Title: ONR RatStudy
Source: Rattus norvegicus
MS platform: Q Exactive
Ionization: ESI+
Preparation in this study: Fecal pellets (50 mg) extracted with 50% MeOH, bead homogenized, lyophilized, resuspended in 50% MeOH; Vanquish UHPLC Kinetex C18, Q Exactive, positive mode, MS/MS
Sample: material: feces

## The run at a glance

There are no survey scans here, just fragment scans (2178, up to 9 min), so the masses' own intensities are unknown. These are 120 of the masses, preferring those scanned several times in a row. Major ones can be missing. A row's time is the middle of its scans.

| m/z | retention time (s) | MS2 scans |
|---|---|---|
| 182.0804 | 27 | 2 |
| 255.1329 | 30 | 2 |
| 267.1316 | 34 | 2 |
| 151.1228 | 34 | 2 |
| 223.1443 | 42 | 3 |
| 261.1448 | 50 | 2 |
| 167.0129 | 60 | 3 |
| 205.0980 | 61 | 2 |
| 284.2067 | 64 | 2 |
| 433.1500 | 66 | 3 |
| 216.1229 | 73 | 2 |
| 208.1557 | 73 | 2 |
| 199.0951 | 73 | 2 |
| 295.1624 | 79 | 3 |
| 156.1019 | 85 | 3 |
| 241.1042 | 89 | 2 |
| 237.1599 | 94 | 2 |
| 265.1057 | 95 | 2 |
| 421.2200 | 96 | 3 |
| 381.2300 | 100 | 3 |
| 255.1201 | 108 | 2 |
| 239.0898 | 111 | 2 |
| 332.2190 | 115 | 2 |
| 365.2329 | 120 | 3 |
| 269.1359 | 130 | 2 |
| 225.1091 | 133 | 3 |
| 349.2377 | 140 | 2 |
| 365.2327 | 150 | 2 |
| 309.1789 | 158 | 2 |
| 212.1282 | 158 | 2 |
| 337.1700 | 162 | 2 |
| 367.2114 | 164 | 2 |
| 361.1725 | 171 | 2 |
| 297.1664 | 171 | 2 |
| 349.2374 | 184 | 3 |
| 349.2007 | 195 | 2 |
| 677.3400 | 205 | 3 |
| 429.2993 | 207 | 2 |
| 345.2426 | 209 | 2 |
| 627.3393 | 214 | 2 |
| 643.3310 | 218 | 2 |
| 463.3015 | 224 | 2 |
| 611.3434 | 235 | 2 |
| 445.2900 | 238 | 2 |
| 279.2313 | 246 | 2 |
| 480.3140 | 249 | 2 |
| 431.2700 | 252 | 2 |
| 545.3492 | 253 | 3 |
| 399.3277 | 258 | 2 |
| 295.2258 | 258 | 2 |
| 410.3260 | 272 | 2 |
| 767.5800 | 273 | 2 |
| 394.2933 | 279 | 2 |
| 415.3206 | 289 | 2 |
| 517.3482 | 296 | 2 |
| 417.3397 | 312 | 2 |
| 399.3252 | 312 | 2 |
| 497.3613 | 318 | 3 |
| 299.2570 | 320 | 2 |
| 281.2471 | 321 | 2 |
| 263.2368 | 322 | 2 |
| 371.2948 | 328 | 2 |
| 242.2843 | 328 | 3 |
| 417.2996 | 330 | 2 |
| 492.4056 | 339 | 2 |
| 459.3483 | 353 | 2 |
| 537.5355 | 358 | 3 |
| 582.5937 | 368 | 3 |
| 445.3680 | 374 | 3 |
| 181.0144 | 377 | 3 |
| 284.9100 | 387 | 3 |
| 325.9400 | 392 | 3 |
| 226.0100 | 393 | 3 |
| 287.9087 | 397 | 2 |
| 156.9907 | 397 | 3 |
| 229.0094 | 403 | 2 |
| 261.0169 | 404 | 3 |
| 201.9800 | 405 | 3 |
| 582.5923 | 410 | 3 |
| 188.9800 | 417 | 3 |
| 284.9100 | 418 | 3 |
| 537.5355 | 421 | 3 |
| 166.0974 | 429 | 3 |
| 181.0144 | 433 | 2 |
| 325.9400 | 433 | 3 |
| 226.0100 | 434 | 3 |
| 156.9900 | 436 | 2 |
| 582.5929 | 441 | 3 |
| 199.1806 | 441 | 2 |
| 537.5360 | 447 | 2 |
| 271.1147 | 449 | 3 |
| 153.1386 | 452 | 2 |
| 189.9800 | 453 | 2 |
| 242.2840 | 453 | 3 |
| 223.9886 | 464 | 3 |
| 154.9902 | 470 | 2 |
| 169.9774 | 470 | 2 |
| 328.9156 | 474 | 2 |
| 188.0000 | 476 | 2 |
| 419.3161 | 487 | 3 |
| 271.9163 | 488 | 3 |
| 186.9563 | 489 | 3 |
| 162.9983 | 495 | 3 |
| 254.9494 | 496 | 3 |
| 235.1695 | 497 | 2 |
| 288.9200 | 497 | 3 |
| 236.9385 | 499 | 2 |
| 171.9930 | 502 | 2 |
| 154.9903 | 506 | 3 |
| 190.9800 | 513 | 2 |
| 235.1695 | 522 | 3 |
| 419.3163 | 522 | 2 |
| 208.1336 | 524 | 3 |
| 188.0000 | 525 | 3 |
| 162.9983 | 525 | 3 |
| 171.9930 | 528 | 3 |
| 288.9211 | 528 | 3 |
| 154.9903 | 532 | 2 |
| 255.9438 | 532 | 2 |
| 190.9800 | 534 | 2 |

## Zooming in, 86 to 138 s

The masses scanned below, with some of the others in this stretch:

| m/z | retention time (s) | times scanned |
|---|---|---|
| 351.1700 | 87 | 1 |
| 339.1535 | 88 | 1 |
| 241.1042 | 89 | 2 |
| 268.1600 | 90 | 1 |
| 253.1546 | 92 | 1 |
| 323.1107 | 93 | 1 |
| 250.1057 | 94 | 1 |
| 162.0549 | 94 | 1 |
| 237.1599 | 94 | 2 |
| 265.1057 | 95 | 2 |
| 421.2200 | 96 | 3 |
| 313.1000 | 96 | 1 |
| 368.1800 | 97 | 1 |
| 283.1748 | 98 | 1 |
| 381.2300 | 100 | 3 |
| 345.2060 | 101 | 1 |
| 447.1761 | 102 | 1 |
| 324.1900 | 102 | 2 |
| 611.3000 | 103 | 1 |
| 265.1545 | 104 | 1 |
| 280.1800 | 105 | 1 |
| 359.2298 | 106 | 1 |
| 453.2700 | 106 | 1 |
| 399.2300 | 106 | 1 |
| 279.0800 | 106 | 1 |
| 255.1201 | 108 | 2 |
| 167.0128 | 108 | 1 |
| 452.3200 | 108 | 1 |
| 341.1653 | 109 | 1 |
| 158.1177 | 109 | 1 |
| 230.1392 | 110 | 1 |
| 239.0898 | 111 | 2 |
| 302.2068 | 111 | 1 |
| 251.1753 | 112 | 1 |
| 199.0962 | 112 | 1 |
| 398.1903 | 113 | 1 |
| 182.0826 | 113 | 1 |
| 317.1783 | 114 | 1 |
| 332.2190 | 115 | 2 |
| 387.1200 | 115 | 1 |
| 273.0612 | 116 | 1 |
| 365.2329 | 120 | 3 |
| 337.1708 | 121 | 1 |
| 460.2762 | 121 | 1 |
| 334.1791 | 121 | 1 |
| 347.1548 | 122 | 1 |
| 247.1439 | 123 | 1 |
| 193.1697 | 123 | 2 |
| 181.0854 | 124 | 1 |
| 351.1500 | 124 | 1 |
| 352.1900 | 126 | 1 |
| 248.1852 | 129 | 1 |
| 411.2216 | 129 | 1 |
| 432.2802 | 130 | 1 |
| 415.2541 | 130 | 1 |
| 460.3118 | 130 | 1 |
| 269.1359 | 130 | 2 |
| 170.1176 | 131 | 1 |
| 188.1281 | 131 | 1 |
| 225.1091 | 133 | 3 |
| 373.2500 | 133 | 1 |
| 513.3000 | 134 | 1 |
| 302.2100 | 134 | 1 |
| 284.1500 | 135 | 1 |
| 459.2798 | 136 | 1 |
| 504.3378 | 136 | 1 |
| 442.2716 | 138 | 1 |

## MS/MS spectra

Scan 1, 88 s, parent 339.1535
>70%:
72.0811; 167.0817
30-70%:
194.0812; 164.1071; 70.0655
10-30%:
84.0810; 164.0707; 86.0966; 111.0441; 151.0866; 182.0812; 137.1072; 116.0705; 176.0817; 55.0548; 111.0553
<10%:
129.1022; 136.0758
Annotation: Ranked ion formulas (unconfirmed): C16H23N2O6+ 0.55. If right, neutral C16H22N2O6, [M+H]+. Assuming C16H23N2O6+: fragments: 194.0812 C10H12NO3+, 167.0817 C8H11N2O2+, 72.0811 C4H10N+.

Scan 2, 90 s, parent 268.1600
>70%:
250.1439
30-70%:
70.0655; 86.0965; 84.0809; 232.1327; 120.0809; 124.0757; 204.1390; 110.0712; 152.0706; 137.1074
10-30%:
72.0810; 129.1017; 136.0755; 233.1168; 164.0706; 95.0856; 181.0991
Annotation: By mass alone: 137.1074 C8H13N2+.

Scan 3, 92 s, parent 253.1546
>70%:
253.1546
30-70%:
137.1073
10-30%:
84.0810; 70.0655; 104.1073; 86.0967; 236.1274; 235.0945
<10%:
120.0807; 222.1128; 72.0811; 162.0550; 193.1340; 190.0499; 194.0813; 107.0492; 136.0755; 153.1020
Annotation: Mass differences fit NH3 to 236.1274, CH5N to 222.1128, C3H9N to 194.0813, C2H4O2 to 193.1340. Fragment formulas: 137.1073 C8H13N2+, 104.1073 C5H14NO+, 84.0810 C5H10N+, 70.0655 C4H8N+. Tentatively NCCCCNC(Cc1ccc(O)cc1)C(=O)O (C13H20N2O3, [M+H]+).
Structure candidates for C13H20N2O3 [M+H]+, most likely first: 0.55 NCCCCNC(Cc1ccc(O)cc1)C(=O)O; 0.45 something else

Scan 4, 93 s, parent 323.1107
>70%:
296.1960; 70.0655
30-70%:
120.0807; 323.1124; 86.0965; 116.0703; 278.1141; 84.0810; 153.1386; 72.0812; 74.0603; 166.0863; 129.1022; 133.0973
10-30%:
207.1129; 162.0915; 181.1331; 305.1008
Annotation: Mass differences fit H2O to 305.1008. By mass alone: 120.0807 C8H10N+, 116.0703 C5H10NO2+, 86.0965 C5H12N+, 84.0810 C5H10N+, 70.0655 C4H8N+. Possible markers: 120.0807 (phenylalanine immonium), 86.0965 (leucine or isoleucine immonium), 84.0810 (lysine or pipecolate immonium).

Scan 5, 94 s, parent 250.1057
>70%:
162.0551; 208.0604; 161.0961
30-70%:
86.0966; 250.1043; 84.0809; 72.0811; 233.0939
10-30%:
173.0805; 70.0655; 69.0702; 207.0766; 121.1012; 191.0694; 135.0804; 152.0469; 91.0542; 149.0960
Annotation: By mass alone: 86.0966 C5H12N+, 84.0809 C5H10N+, 72.0811 C4H10N+, 70.0655 C4H8N+, 69.0702 C5H9+. Possible markers: 86.0966 (leucine or isoleucine immonium), 84.0809 (lysine or pipecolate immonium), 70.0655 (proline immonium). Ranked ion formulas (unconfirmed): C13H16NO4+ 0.26.

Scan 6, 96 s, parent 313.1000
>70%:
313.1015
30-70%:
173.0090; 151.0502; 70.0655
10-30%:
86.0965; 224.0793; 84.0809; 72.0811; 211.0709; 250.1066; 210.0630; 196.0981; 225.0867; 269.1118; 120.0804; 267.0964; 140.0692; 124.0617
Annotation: Mass differences fit CO2 to 269.1118. By mass alone: 173.0090 C6H5O6+, 86.0965 C5H12N+, 84.0809 C5H10N+, 72.0811 C4H10N+, 70.0655 C4H8N+. Possible markers: 86.0965 (leucine or isoleucine immonium), 84.0809 (lysine or pipecolate immonium), 70.0655 (proline immonium). Ranked ion formulas (unconfirmed): C11H18N2NaO7+ 0.18.

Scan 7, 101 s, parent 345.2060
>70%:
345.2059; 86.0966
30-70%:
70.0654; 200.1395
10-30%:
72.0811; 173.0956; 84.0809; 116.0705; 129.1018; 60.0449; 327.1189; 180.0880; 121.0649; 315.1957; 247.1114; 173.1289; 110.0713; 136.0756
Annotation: Mass differences fit CH2O to 315.1957. By mass alone: 116.0705 C5H10NO2+, 86.0966 C5H12N+, 84.0809 C5H10N+, 72.0811 C4H10N+, 70.0654 C4H8N+. Possible markers: 86.0966 (leucine or isoleucine immonium), 84.0809 (lysine or pipecolate immonium), 70.0654 (proline immonium).

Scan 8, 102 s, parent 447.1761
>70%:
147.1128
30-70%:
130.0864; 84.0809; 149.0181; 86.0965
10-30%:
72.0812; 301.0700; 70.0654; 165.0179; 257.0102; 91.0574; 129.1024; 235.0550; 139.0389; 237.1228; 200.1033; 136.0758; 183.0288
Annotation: Assigned product ions: 147.1128 C6H15N2O2+, 130.0864 C6H12NO2+. C22H27N2O8+; most likely C22H26N2O8 as [M+H]+. No structure assigned.

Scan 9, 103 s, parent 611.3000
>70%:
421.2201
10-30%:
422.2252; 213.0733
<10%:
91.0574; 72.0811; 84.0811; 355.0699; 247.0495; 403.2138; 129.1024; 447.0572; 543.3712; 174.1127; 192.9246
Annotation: Tentatively H-Tyr-Leu-OH, CC(C)CC(NC(=O)C(N)Cc1ccc(O)cc1)C(=O)O or a related isomer (C15H22N2O4, [2M+Na]+). Another ion of the same compound would help confirm this.

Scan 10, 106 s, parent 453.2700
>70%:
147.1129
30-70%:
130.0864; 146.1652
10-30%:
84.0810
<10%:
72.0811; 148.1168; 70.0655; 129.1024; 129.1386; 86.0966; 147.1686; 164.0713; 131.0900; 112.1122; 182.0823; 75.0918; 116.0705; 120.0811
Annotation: By mass alone: 146.1652 C7H20N3+, 84.0810 C5H10N+, 72.0811 C4H10N+. Possible markers: 84.0810 (lysine or pipecolate immonium). Ranked ion formulas (unconfirmed): C22H37N4O6+ 0.13.

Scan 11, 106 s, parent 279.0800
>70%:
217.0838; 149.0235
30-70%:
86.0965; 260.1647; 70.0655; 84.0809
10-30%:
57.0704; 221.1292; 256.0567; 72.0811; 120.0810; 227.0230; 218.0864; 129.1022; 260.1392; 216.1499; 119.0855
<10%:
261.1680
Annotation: By mass alone: 120.0810 C8H10N+, 84.0809 C5H10N+, 72.0811 C4H10N+, 70.0655 C4H8N+, 57.0704 C4H9+. Possible markers: 84.0809 (lysine or pipecolate immonium), 70.0655 (proline immonium).

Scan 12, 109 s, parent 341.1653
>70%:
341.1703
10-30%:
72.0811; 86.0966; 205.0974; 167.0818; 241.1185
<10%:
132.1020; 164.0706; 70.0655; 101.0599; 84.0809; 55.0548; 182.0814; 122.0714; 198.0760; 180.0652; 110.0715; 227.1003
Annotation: By mass alone: 86.0966 C5H12N+, 84.0809 C5H10N+, 72.0811 C4H10N+, 70.0655 C4H8N+, 55.0548 C4H7+. Possible markers: 86.0966 (leucine or isoleucine immonium), 84.0809 (lysine or pipecolate immonium), 70.0655 (proline immonium).

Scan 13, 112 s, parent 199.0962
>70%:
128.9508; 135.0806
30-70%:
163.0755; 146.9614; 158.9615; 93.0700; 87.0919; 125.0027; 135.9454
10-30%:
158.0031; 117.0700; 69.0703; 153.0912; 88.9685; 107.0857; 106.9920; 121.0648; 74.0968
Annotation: Mass differences fit 2 H2O to 163.0755, CH2O2 to 153.0912, CH2O2 + H2O to 135.0806. Ion formula C10H15O4+; adduct and structure open. A better scan would help confirm this. Much of the strong signal is not assigned to this ion.

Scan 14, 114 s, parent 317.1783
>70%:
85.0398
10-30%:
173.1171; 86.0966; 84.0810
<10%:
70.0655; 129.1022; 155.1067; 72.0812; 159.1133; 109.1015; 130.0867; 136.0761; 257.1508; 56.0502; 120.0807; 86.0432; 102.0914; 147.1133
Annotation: By mass alone: 86.0966 C5H12N+, 85.0398 C3H5N2O+, 84.0810 C5H10N+, 72.0812 C4H10N+, 70.0655 C4H8N+.

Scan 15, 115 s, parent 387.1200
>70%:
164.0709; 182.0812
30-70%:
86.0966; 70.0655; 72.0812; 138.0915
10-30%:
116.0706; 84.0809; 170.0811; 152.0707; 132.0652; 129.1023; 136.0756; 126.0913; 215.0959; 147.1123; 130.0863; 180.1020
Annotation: By mass alone: 116.0706 C5H10NO2+, 86.0966 C5H12N+, 84.0809 C5H10N+, 72.0812 C4H10N+, 70.0655 C4H8N+. Possible markers: 86.0966 (leucine or isoleucine immonium), 84.0809 (lysine or pipecolate immonium), 70.0655 (proline immonium).

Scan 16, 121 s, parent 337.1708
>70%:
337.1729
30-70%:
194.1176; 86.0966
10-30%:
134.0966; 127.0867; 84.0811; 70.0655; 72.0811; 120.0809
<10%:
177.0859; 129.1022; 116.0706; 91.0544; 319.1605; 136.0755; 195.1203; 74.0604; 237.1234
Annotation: Best ion formula, uncertain: C15H26N2NaO5+. Another ion of the same compound would help confirm this.

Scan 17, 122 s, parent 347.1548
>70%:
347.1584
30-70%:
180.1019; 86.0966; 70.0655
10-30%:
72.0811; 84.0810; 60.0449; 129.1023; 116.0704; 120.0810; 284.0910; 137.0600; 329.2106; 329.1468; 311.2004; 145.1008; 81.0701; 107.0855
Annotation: Ranked ion formulas (unconfirmed): C19H21F2N2O2+ 0.68; C13H23N4O7+ 0.15. If right, neutral C19H20F2N2O2, [M+H]+. Assuming C19H21F2N2O2+: fragment formulas: 180.1019 C10H14NO2+, 86.0966 C5H12N+, 84.0810 C5H10N+, 72.0811 C4H10N+, 70.0655 C4H8N+, 60.0449 C2H6NO+.

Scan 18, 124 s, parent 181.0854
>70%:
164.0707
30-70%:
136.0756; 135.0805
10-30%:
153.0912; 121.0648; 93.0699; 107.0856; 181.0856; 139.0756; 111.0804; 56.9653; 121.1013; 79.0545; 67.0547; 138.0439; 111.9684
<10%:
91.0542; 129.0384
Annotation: Mass differences fit CO to 153.0912, CH2O2 to 135.0805, C2H4O2 to 121.0648, C2H2O3 to 107.0856. Assigned ions: 153.0912 C9H13O2+, 135.0805 C9H11O+, 121.0648 C8H9O+, 93.0699 C7H9+. C10H13O3+; most likely C10H12O3 as [M+H]+. No structure assigned.

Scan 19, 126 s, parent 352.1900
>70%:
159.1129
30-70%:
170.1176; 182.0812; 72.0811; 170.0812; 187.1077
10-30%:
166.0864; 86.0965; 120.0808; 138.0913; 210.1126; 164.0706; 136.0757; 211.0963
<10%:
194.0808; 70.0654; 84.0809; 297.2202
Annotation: Best ion formula, uncertain: C14H30N3O5S+. Another ion of the same compound would help confirm this.

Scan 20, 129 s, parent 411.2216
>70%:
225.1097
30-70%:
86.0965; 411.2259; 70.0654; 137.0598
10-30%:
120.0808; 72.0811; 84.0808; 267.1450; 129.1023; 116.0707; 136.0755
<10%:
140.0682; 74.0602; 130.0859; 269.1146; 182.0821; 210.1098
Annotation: By mass alone: 120.0808 C8H10N+, 86.0965 C5H12N+, 84.0808 C5H10N+, 72.0811 C4H10N+, 70.0654 C4H8N+. Possible markers: 120.0808 (phenylalanine immonium), 86.0965 (leucine or isoleucine immonium), 84.0808 (lysine or pipecolate immonium).

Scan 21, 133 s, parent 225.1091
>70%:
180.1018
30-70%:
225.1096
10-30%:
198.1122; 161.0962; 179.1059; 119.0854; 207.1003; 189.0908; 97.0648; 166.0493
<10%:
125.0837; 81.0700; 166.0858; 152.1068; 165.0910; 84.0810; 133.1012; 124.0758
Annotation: Ion formula C10H18NaO4+; adduct and structure open. Another ion of the same compound would help confirm this. Much of the strong signal is not assigned to this ion.

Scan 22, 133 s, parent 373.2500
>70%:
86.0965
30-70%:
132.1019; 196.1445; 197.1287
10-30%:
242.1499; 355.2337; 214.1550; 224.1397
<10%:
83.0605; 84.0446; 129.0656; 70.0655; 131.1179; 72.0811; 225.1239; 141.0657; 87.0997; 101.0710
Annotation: Peaks explained: 197.1287 C10H17N2O2+, 132.1019 C6H14NO2+, 86.0965 C5H12N+. Best ion formula, uncertain: C22H33N2O3+.

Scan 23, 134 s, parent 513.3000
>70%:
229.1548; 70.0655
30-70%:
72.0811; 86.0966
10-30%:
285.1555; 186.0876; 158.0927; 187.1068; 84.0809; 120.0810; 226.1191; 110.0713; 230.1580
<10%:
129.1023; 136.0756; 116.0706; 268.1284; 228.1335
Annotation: Fragment formulas: 229.1548 C11H21N2O3+, 70.0655 C4H8N+. Best ion formula, uncertain: C23H41N6O7+.

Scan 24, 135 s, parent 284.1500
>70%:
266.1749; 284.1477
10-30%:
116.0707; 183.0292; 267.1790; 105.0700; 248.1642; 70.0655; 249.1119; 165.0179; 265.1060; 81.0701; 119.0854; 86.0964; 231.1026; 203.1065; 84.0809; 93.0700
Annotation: Mass differences fit H2O + NH3 to 249.1119, C8H13NO5 to 81.0701. By mass alone: 119.0854 C9H11+, 116.0707 C5H10NO2+, 105.0700 C8H9+, 81.0701 C6H9+, 70.0655 C4H8N+. Possible markers: 70.0655 (proline immonium).

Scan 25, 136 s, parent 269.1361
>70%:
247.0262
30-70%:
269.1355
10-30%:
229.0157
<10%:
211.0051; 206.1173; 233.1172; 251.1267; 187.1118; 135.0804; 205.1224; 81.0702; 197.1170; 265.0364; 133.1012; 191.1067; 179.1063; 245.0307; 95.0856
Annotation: Best ion formula, uncertain: C14H21O5+. A better scan would help confirm this. Much of the strong signal is not assigned to this ion.

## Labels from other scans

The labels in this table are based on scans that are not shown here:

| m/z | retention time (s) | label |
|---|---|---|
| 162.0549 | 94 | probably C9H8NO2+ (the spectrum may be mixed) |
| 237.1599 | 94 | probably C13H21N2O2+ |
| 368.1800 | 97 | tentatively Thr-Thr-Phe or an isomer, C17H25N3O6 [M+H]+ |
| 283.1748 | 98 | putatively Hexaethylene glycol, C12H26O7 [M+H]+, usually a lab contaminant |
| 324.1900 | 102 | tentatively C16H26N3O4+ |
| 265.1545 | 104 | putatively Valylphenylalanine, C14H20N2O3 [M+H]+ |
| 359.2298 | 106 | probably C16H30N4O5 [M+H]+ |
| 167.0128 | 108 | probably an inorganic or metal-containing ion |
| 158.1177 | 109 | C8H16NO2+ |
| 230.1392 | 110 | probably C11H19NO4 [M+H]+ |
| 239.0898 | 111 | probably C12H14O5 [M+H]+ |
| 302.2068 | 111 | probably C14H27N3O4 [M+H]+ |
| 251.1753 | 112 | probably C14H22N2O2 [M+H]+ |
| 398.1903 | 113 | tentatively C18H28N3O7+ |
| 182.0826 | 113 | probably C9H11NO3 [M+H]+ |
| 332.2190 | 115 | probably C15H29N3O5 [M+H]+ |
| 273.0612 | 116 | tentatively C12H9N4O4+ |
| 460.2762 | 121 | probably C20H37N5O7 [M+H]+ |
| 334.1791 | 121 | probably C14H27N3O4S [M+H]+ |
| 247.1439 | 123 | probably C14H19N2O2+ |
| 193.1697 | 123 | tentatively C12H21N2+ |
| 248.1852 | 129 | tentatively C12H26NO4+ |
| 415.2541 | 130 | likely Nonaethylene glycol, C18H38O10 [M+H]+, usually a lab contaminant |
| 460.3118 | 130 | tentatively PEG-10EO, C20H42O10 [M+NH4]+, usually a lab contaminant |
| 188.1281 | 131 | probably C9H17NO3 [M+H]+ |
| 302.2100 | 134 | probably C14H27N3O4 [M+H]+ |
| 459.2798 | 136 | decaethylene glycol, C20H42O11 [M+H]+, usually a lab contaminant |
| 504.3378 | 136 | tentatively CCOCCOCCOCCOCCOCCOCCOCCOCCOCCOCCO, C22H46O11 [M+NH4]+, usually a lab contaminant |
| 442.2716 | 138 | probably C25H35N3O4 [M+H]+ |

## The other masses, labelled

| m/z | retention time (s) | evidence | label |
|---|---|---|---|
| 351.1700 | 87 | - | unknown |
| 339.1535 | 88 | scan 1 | unknown |
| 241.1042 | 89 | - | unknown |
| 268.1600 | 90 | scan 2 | unknown |
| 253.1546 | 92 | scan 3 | tentatively NCCCCNC(Cc1ccc(O)cc1)C(=O)O, C13H20N2O3 [M+H]+ |
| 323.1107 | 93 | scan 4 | unknown |
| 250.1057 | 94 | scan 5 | unknown |
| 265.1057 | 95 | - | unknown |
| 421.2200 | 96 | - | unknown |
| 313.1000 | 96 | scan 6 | unknown |
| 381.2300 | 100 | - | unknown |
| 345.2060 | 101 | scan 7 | unknown |
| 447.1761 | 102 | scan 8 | probably C22H26N2O8 [M+H]+ |
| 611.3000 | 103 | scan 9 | tentatively H-Tyr-Leu-OH or an isomer, C15H22N2O4 [2M+Na]+ |
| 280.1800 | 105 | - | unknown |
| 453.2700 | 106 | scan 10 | unknown |
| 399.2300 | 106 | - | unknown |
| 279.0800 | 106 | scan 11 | unknown |
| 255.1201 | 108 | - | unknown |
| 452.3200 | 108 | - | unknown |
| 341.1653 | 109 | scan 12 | unknown |
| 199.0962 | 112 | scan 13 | probably C10H15O4+ (the spectrum may be mixed) |
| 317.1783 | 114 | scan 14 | unknown |
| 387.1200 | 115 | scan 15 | unknown |
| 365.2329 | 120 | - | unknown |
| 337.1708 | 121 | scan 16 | tentatively C15H26N2NaO5+ |
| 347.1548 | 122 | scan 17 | unknown |
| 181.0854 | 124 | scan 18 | probably C10H12O3 [M+H]+ |
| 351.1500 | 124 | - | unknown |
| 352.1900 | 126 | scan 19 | tentatively C14H30N3O5S+ |
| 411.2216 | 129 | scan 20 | unknown |
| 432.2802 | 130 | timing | probably [M+NH4]+ of the molecule that gives 415.2541 (likely Nonaethylene glycol), usually a lab contaminant |
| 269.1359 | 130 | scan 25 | tentatively C14H21O5+ (the spectrum may be mixed) |
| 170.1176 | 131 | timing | probably [M+H-H2O]+ of the molecule that gives 188.1281 (C9H17NO3) |
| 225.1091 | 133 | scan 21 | probably C10H18NaO4+ (the spectrum may be mixed) |
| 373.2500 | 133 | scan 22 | tentatively C22H33N2O3+ |
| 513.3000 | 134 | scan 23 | tentatively C23H41N6O7+ |
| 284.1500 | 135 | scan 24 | unknown |

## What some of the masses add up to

- At 130 s, 2 masses probably come from one molecule, likely Nonaethylene glycol (C18H38O10), usually a lab contaminant: 415.2541 [M+H]+ and 432.2802 [M+NH4]+.
- At 131 s, 2 masses probably come from one molecule, C9H17NO3: 188.1281 [M+H]+ and 170.1176 [M+H-H2O]+.